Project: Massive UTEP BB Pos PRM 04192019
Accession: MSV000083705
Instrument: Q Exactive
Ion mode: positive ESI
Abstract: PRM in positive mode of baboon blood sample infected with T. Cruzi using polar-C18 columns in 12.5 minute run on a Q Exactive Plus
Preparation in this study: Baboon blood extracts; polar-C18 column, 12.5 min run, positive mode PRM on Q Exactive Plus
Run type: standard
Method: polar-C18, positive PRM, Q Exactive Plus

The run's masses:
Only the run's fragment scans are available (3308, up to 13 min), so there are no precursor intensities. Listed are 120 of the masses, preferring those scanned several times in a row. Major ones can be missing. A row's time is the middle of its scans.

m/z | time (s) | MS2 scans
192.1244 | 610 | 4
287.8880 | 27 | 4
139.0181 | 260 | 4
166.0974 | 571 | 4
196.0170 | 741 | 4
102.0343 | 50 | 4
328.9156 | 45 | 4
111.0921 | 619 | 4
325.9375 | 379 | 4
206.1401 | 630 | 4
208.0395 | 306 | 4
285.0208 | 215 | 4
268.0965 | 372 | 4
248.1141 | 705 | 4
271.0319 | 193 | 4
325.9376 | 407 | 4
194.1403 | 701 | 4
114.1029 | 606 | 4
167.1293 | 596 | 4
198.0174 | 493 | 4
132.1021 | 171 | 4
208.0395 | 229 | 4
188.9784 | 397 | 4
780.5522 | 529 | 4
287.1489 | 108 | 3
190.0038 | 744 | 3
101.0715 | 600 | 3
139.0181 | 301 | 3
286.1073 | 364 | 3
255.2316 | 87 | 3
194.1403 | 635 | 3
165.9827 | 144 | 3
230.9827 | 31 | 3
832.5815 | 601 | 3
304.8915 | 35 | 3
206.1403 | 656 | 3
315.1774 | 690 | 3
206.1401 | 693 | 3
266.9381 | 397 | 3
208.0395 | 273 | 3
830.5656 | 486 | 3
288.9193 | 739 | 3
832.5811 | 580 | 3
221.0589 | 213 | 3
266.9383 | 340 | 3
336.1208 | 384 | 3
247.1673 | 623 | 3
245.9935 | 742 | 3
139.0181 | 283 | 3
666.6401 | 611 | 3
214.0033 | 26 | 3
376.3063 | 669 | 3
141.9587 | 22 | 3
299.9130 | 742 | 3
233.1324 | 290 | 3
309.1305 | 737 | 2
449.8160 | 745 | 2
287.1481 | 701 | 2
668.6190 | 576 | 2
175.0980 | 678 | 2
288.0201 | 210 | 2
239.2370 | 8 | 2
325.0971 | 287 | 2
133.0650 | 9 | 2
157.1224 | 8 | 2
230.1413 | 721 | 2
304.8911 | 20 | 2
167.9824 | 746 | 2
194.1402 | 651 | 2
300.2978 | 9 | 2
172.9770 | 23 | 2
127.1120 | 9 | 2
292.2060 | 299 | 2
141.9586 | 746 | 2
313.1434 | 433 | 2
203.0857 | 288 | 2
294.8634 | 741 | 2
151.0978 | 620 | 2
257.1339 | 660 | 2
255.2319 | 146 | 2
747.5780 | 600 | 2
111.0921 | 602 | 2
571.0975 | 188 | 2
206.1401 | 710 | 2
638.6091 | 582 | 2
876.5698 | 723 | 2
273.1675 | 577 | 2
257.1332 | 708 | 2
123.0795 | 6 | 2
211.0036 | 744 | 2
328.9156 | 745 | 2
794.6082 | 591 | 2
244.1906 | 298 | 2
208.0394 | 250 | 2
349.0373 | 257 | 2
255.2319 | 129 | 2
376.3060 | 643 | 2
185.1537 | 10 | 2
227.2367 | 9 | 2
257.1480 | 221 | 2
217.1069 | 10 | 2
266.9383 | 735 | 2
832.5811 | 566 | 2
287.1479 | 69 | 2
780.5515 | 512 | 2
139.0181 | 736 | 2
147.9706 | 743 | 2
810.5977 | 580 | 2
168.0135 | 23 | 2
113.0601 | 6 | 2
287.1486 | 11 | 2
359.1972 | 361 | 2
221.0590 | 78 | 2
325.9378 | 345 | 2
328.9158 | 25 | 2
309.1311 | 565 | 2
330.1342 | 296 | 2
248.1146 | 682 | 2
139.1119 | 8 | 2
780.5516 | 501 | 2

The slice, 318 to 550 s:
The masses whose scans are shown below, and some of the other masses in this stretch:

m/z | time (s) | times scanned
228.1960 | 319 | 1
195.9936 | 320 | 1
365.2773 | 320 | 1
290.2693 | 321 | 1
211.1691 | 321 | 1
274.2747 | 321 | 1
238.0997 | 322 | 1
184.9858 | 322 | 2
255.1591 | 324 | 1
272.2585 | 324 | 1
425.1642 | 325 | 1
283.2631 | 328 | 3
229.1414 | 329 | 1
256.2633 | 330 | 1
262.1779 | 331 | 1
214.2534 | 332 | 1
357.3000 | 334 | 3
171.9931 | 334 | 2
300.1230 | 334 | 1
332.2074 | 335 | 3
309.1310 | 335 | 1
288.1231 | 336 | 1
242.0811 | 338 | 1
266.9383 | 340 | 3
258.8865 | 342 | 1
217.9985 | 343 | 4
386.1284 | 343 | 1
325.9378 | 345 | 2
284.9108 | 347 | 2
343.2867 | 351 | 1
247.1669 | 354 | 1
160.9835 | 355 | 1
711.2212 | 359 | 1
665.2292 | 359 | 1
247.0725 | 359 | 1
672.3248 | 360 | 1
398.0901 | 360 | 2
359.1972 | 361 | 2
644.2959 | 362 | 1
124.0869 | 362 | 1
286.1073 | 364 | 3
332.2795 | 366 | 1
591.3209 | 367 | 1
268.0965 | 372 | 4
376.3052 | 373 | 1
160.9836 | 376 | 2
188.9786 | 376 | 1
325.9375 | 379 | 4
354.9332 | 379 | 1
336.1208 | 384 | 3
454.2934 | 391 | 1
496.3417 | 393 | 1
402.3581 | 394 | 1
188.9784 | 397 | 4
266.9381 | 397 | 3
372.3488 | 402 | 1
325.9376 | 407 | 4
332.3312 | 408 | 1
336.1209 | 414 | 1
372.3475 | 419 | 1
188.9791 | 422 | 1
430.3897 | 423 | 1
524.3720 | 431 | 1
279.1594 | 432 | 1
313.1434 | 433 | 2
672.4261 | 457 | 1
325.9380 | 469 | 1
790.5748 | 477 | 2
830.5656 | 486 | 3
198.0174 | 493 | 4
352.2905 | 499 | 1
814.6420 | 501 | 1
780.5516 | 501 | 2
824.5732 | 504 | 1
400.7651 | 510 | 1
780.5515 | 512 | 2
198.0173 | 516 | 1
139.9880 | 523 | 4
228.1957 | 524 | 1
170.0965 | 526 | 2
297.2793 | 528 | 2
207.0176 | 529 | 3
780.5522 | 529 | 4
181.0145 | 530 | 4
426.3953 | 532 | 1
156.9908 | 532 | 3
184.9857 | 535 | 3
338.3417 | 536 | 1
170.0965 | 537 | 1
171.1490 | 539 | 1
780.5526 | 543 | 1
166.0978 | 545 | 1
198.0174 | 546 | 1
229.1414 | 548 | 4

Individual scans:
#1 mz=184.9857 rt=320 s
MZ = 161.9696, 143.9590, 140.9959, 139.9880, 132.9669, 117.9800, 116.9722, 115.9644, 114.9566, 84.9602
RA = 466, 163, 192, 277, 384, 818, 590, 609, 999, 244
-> Reads as inorganic or metal-containing ion. (p = 0.80)

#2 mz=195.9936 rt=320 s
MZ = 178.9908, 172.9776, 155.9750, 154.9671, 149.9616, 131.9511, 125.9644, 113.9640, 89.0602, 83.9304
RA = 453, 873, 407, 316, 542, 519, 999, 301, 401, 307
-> Reads as inorganic or metal-containing ion. (p = 0.80)

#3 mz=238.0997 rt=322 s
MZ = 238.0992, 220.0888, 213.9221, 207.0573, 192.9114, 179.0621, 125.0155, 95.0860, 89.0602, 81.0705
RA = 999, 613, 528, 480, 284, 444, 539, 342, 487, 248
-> [M+H]+ of C13H16ClNO; best candidate, uncertain: Ketamine, CNC1(c2ccccc2Cl)CCCCC1=O. (p = 0.55).
Possible structures for C13H16ClNO [M+H]+ (probability):
- Ketamine, CNC1(c2ccccc2Cl)CCCCC1=O 55%
- 1-(2-chlorophenyl)-2-methyliminocyclohexan-1-ol, CN=C1CCCCC1(O)c1ccccc1Cl 4%
- not listed 41%
Annotated peaks:
- 238.0992 C13H17ClNO+ precursor
- 220.0888 C13H15ClN+
- 207.0573 C12H12ClO+
- 179.0621 C11H12Cl+
- 125.0155 C7H6Cl+
- 95.0860 C7H11+
- 81.0705 C6H9+

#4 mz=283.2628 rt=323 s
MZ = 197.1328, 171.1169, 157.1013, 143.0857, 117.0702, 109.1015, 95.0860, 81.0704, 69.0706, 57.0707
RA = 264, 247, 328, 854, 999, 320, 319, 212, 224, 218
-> Ion C18H35O2+, likely [M+H]+ of C18H34O2; structure open.

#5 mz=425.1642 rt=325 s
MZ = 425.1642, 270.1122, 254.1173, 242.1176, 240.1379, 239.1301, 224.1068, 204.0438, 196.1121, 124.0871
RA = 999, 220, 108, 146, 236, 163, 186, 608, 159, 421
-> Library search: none. Formula candidates: C22H25N4O3S+, score 0.31. Fragments with one fitting formula: 124.0871 C6H10N3+.

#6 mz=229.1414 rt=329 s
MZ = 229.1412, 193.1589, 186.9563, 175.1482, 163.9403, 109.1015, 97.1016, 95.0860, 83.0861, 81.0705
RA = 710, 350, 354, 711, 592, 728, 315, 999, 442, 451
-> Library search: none. No formula scored well.

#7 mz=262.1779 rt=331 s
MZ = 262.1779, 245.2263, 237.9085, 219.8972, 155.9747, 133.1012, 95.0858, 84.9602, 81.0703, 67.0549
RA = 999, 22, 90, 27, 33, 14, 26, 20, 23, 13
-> Ion formula C14H25NNaO2+; adduct and structure open. Another ion of the same compound would help confirm this.

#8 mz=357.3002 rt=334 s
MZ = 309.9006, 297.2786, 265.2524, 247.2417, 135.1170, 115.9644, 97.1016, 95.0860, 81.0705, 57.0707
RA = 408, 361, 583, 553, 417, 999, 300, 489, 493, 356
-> Ion formula C21H41O4+; adduct and structure open. (p = 1.00).
Annotated peaks:
- 297.2786 C19H37O2+
- 265.2524 C18H33O+
- 247.2417 C18H31+
- 135.1170 C10H15+
- 97.1016 C7H13+
- 95.0860 C7H11+
- 81.0705 C6H9+
- 57.0707 C4H9+

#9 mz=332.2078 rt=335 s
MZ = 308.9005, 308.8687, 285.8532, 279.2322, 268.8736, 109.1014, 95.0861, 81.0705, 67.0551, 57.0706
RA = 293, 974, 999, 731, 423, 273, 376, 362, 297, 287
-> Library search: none. No formula scored well. Fragments with one fitting formula: 109.1014 C8H13+, 95.0861 C7H11+, 81.0705 C6H9+, 67.0551 C5H7+, 57.0706 C4H9+.

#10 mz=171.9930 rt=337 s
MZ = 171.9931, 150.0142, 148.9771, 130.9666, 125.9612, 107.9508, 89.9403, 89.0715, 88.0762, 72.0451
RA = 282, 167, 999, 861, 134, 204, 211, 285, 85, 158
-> Reads as inorganic or metal-containing ion. (p = 0.80)

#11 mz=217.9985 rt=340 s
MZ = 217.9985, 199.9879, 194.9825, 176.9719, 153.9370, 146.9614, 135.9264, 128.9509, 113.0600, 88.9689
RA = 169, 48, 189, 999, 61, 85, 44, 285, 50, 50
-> Reads as inorganic or metal-containing ion. (p = 0.80)

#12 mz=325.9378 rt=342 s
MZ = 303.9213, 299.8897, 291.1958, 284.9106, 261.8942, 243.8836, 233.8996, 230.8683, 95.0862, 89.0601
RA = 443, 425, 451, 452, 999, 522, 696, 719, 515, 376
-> Reads as inorganic or metal-containing ion. (p = 0.80)

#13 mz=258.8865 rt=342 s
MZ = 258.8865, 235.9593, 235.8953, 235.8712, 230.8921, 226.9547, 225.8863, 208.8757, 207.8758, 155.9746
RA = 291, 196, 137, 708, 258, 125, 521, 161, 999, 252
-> Reads as iron adduct ion (Fe2C4H5NO5+). (p = 0.76)

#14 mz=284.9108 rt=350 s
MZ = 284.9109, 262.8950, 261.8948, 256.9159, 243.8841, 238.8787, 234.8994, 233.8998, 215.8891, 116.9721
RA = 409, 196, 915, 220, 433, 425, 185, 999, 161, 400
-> Reads as inorganic or metal-containing ion. (p = 0.80)

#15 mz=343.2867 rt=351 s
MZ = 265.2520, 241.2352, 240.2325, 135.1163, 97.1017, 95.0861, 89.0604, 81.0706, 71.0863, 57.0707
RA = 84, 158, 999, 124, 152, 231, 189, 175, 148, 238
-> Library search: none. No formula scored well. Fragments with one fitting formula: 97.1017 C7H13+, 95.0861 C7H11+, 89.0604 C4H9O2+, 81.0706 C6H9+, 71.0863 C5H11+, 57.0707 C4H9+.

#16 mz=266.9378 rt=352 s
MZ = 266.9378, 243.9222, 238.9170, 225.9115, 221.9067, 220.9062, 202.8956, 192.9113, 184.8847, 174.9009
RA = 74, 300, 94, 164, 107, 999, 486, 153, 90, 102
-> Reads as inorganic or metal-containing ion. (p = 0.80)

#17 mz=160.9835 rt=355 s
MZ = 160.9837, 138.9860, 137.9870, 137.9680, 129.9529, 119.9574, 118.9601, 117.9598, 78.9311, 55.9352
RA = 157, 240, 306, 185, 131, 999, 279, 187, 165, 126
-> Reads as inorganic or metal-containing ion. (p = 0.80)

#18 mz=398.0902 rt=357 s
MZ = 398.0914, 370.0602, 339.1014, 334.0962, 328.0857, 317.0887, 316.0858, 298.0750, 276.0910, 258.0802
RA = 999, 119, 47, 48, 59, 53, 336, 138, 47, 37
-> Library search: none. Formula candidates: C17H20NO8S+, score 0.75. If C17H20NO8S+: assigned ions: 370.0602 C15H16NO8S+, 328.0857 C14H18NO6S+, 316.0858 C13H18NO6S+, 298.0750 C13H16NO5S+, 258.0802 C11H16NO4S+. Mass differences fit C2H4 to 370.0602.

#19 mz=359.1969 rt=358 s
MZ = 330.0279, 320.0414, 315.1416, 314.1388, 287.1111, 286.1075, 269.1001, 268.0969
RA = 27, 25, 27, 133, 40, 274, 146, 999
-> Tentative composition C20H27N2O4+. Much of the strong signal is not assigned to this ion.

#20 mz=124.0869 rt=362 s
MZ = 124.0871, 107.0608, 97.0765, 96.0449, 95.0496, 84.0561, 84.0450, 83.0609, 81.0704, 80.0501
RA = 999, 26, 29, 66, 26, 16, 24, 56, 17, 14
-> Ion formula C6H10N3+; adduct and structure open. (p = 1.00). Likely class: Diazines.
Annotated peaks:
- 124.0871 C6H10N3+ precursor
- 107.0608 C6H7N2+
- 97.0765 C5H9N2+
- 84.0561 C3H6N3+
- 83.0609 C4H7N2+
- 80.0501 C5H6N+

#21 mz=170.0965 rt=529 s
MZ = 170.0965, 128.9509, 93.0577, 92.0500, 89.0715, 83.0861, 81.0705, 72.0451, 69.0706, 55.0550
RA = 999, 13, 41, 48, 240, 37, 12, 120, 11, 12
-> Ion formula C12H12N+; adduct and structure open.

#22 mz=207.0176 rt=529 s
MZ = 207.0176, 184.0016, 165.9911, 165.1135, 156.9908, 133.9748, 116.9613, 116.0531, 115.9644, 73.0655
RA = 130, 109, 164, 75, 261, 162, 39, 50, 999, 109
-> Reads as inorganic or metal-containing ion. This scan alone may not settle the call. (p = 0.78)

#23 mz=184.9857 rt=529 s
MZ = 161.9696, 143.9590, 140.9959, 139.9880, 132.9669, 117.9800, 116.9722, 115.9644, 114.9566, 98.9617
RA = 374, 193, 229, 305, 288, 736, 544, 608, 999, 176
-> Reads as inorganic or metal-containing ion. (p = 0.80)

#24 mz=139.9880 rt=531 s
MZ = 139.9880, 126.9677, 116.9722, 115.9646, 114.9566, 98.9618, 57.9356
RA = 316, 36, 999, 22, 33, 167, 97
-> Reads as nickel adduct ion (NiC4H6N2+). (p = 0.60)

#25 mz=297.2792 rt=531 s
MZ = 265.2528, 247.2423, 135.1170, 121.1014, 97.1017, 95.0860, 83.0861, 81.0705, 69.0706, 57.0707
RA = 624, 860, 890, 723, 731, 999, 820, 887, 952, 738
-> Tentatively the lipid FA 18:1 methyl ester (C19H36O2, [M+H]+). (p = 0.64).
Annotated peaks:
- 265.2528 C18H33O+
- 247.2423 C18H31+
- 135.1170 C10H15+
- 121.1014 C9H13+
- 97.1017 C7H13+
- 95.0860 C7H11+
- 83.0861 C6H11+
- 81.0705 C6H9+
- 69.0706 C5H9+
- 57.0707 C4H9+

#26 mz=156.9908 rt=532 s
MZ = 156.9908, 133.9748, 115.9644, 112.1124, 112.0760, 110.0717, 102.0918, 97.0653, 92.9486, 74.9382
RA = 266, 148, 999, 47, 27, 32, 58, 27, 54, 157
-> Reads as inorganic or metal-containing ion. (p = 0.80)

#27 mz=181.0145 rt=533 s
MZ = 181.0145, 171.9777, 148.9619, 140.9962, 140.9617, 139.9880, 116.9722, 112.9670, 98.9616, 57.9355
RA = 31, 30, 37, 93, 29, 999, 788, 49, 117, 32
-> Reads as inorganic or metal-containing ion. (p = 0.80)

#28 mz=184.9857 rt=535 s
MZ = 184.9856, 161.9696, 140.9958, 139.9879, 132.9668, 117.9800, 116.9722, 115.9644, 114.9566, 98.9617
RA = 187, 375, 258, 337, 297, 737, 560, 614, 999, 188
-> Reads as inorganic or metal-containing ion. (p = 0.80)

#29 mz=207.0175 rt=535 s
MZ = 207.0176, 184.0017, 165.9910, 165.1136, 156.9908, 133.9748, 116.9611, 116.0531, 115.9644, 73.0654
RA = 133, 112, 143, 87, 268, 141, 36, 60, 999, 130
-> Reads as inorganic or metal-containing ion. This scan alone may not settle the call. (p = 0.78)

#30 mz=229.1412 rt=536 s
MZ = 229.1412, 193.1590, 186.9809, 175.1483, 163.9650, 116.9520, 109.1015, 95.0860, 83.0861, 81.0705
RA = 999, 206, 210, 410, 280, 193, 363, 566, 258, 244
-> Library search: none. No formula scored well.

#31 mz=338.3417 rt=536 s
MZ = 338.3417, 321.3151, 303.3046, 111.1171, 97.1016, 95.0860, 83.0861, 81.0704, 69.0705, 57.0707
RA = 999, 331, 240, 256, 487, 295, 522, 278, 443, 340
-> Ion C22H44NO+, likely [M+H]+ of C22H43NO; structure open. (p = 0.95).
Annotated peaks:
- 338.3417 C22H44NO+ precursor
- 321.3151 C22H41O+
- 303.3046 C22H39+
- 111.1171 C8H15+
- 97.1016 C7H13+
- 95.0860 C7H11+
- 83.0861 C6H11+
- 81.0704 C6H9+
- 69.0705 C5H9+
- 57.0707 C4H9+

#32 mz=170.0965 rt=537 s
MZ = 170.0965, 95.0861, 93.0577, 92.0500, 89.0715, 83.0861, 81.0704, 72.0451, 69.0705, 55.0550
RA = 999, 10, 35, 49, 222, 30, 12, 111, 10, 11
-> Ion formula C12H12N+; adduct and structure open.

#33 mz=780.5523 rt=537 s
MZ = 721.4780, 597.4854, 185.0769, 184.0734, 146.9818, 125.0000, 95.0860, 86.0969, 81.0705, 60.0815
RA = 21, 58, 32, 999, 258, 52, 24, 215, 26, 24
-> Probably PC 36:5, C44H78NO8P, as [M+H]+. (p = 0.82).
Annotated peaks:
- 597.4854 C32H70O7P+
- 184.0734 C5H15NO4P+
- 125.0000 C2H6O4P+
- 86.0969 C5H12N+

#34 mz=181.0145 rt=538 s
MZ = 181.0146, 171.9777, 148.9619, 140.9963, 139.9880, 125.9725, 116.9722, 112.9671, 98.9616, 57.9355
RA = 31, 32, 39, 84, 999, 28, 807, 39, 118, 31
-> Reads as inorganic or metal-containing ion. (p = 0.80)

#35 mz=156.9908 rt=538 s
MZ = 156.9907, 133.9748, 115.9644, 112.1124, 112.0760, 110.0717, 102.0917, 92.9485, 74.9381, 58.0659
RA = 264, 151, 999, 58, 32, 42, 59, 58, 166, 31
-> Reads as inorganic or metal-containing ion. (p = 0.80)

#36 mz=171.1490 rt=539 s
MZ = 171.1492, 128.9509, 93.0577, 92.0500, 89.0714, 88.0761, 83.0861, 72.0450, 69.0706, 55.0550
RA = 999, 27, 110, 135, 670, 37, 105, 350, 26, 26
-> [M+H]+ of C9H18N2O; best candidate, uncertain: 3-Cyclohexyl-1,1-dimethylurea, CN(C)C(=O)NC1CCCCC1. (p = 0.53).
Possible structures for C9H18N2O [M+H]+ (probability):
- 3-Cyclohexyl-1,1-dimethylurea, CN(C)C(=O)NC1CCCCC1 53%
- not listed 47%
Annotated peaks:
- 171.1492 C9H19N2O+ precursor
- 93.0577 C6H7N+•
- 92.0500 C6H6N+
- 89.0714 C3H9N2O+
- 88.0761 C4H10NO+
- 83.0861 C6H11+
- 72.0450 C3H6NO+

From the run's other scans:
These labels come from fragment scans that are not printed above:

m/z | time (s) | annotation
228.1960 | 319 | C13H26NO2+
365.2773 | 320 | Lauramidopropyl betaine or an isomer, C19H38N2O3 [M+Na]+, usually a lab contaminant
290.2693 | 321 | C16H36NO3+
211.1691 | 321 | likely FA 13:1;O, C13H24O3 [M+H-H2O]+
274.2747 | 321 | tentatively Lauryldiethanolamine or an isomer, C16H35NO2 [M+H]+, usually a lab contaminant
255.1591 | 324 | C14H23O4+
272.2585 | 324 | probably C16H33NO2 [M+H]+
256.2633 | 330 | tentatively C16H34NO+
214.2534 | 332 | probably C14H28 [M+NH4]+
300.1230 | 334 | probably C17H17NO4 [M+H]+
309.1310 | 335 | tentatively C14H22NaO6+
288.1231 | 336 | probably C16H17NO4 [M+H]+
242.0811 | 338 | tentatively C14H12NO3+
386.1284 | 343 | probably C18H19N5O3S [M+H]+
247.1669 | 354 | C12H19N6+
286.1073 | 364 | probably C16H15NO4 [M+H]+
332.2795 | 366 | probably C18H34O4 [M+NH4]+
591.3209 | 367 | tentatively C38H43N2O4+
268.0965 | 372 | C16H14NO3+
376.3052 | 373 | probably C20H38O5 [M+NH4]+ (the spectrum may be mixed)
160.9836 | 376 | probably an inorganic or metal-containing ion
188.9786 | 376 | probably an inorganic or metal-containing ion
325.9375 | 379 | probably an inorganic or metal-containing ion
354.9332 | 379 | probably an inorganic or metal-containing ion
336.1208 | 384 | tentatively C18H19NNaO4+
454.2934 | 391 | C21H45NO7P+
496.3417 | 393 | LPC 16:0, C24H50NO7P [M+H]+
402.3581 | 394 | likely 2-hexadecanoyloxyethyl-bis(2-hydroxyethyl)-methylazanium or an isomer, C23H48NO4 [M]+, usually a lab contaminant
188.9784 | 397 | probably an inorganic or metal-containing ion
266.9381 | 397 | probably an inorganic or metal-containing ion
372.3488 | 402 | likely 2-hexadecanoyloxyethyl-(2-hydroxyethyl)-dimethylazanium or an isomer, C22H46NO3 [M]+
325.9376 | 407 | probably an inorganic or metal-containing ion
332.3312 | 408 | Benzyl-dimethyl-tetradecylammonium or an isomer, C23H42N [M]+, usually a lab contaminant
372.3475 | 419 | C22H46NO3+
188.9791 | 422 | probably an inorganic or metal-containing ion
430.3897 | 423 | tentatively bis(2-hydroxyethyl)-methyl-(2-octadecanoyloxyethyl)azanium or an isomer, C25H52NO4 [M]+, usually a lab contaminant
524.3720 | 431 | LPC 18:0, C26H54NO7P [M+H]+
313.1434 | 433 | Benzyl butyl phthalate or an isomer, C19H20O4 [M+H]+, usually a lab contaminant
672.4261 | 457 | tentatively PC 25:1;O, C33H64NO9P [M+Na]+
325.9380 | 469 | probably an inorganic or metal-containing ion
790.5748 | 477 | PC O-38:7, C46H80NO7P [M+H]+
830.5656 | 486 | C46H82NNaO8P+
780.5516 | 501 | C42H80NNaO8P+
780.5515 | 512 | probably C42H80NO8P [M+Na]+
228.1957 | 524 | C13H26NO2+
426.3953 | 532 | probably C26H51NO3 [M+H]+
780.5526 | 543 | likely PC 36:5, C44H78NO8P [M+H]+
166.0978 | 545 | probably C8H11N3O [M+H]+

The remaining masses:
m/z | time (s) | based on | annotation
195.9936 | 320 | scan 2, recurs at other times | probably an inorganic or metal-containing ion (perhaps background, or a peak's tail)
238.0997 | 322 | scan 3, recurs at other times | tentatively Ketamine, C13H16ClNO [M+H]+ (perhaps background, or a peak's tail)
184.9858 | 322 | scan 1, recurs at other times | probably an inorganic or metal-containing ion (perhaps background, or a peak's tail)
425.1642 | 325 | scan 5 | unassigned
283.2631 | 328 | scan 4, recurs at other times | probably C18H34O2 [M+H]+ (perhaps background, or a peak's tail)
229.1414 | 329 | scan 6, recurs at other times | unassigned (perhaps background, or a peak's tail)
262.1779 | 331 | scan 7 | probably C14H25NNaO2+
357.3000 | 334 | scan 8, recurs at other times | C21H41O4+ (perhaps background, or a peak's tail)
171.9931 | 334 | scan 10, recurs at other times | probably an inorganic or metal-containing ion (perhaps background, or a peak's tail)
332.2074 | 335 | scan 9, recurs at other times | unassigned (perhaps background, or a peak's tail)
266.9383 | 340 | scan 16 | probably an inorganic or metal-containing ion
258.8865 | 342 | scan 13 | probably an iron adduct ion
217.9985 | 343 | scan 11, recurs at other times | probably an inorganic or metal-containing ion (perhaps background, or a peak's tail)
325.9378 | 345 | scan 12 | probably an inorganic or metal-containing ion
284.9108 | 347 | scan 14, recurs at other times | probably an inorganic or metal-containing ion (perhaps background, or a peak's tail)
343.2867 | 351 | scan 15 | unassigned
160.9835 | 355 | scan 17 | probably an inorganic or metal-containing ion
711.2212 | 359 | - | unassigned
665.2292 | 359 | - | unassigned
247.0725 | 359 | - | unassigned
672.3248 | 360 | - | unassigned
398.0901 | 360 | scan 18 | unassigned
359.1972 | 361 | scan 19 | tentatively C20H27N2O4+ (the spectrum may be mixed)
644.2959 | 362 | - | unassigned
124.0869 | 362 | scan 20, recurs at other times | C6H10N3+ (perhaps background, or a peak's tail)
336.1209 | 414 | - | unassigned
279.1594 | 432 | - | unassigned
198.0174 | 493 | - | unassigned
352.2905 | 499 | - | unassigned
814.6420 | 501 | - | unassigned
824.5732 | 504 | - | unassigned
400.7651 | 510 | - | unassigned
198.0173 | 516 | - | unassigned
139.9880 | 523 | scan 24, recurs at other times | probably a nickel adduct ion (perhaps background, or a peak's tail)
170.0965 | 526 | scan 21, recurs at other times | probably C12H12N+ (perhaps background, or a peak's tail)
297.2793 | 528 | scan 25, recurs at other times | tentatively FA 18:1 methyl ester, C19H36O2 [M+H]+ (perhaps background, or a peak's tail)
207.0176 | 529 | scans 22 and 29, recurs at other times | probably an inorganic or metal-containing ion (perhaps background, or a peak's tail)
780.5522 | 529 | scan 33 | likely PC 36:5, C44H78NO8P [M+H]+
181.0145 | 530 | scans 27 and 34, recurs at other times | probably an inorganic or metal-containing ion (perhaps background, or a peak's tail)
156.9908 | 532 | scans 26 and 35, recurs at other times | probably an inorganic or metal-containing ion (perhaps background, or a peak's tail)
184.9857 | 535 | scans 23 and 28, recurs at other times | probably an inorganic or metal-containing ion (perhaps background, or a peak's tail)
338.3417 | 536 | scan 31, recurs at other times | probably C22H43NO [M+H]+ (perhaps background, or a peak's tail)
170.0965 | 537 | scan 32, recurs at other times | probably C12H12N+ (perhaps background, or a peak's tail)
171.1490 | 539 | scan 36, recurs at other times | tentatively 3-Cyclohexyl-1,1-dimethylurea, C9H18N2O [M+H]+ (perhaps background, or a peak's tail)
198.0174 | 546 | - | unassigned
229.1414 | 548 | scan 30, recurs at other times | unassigned (perhaps background, or a peak's tail)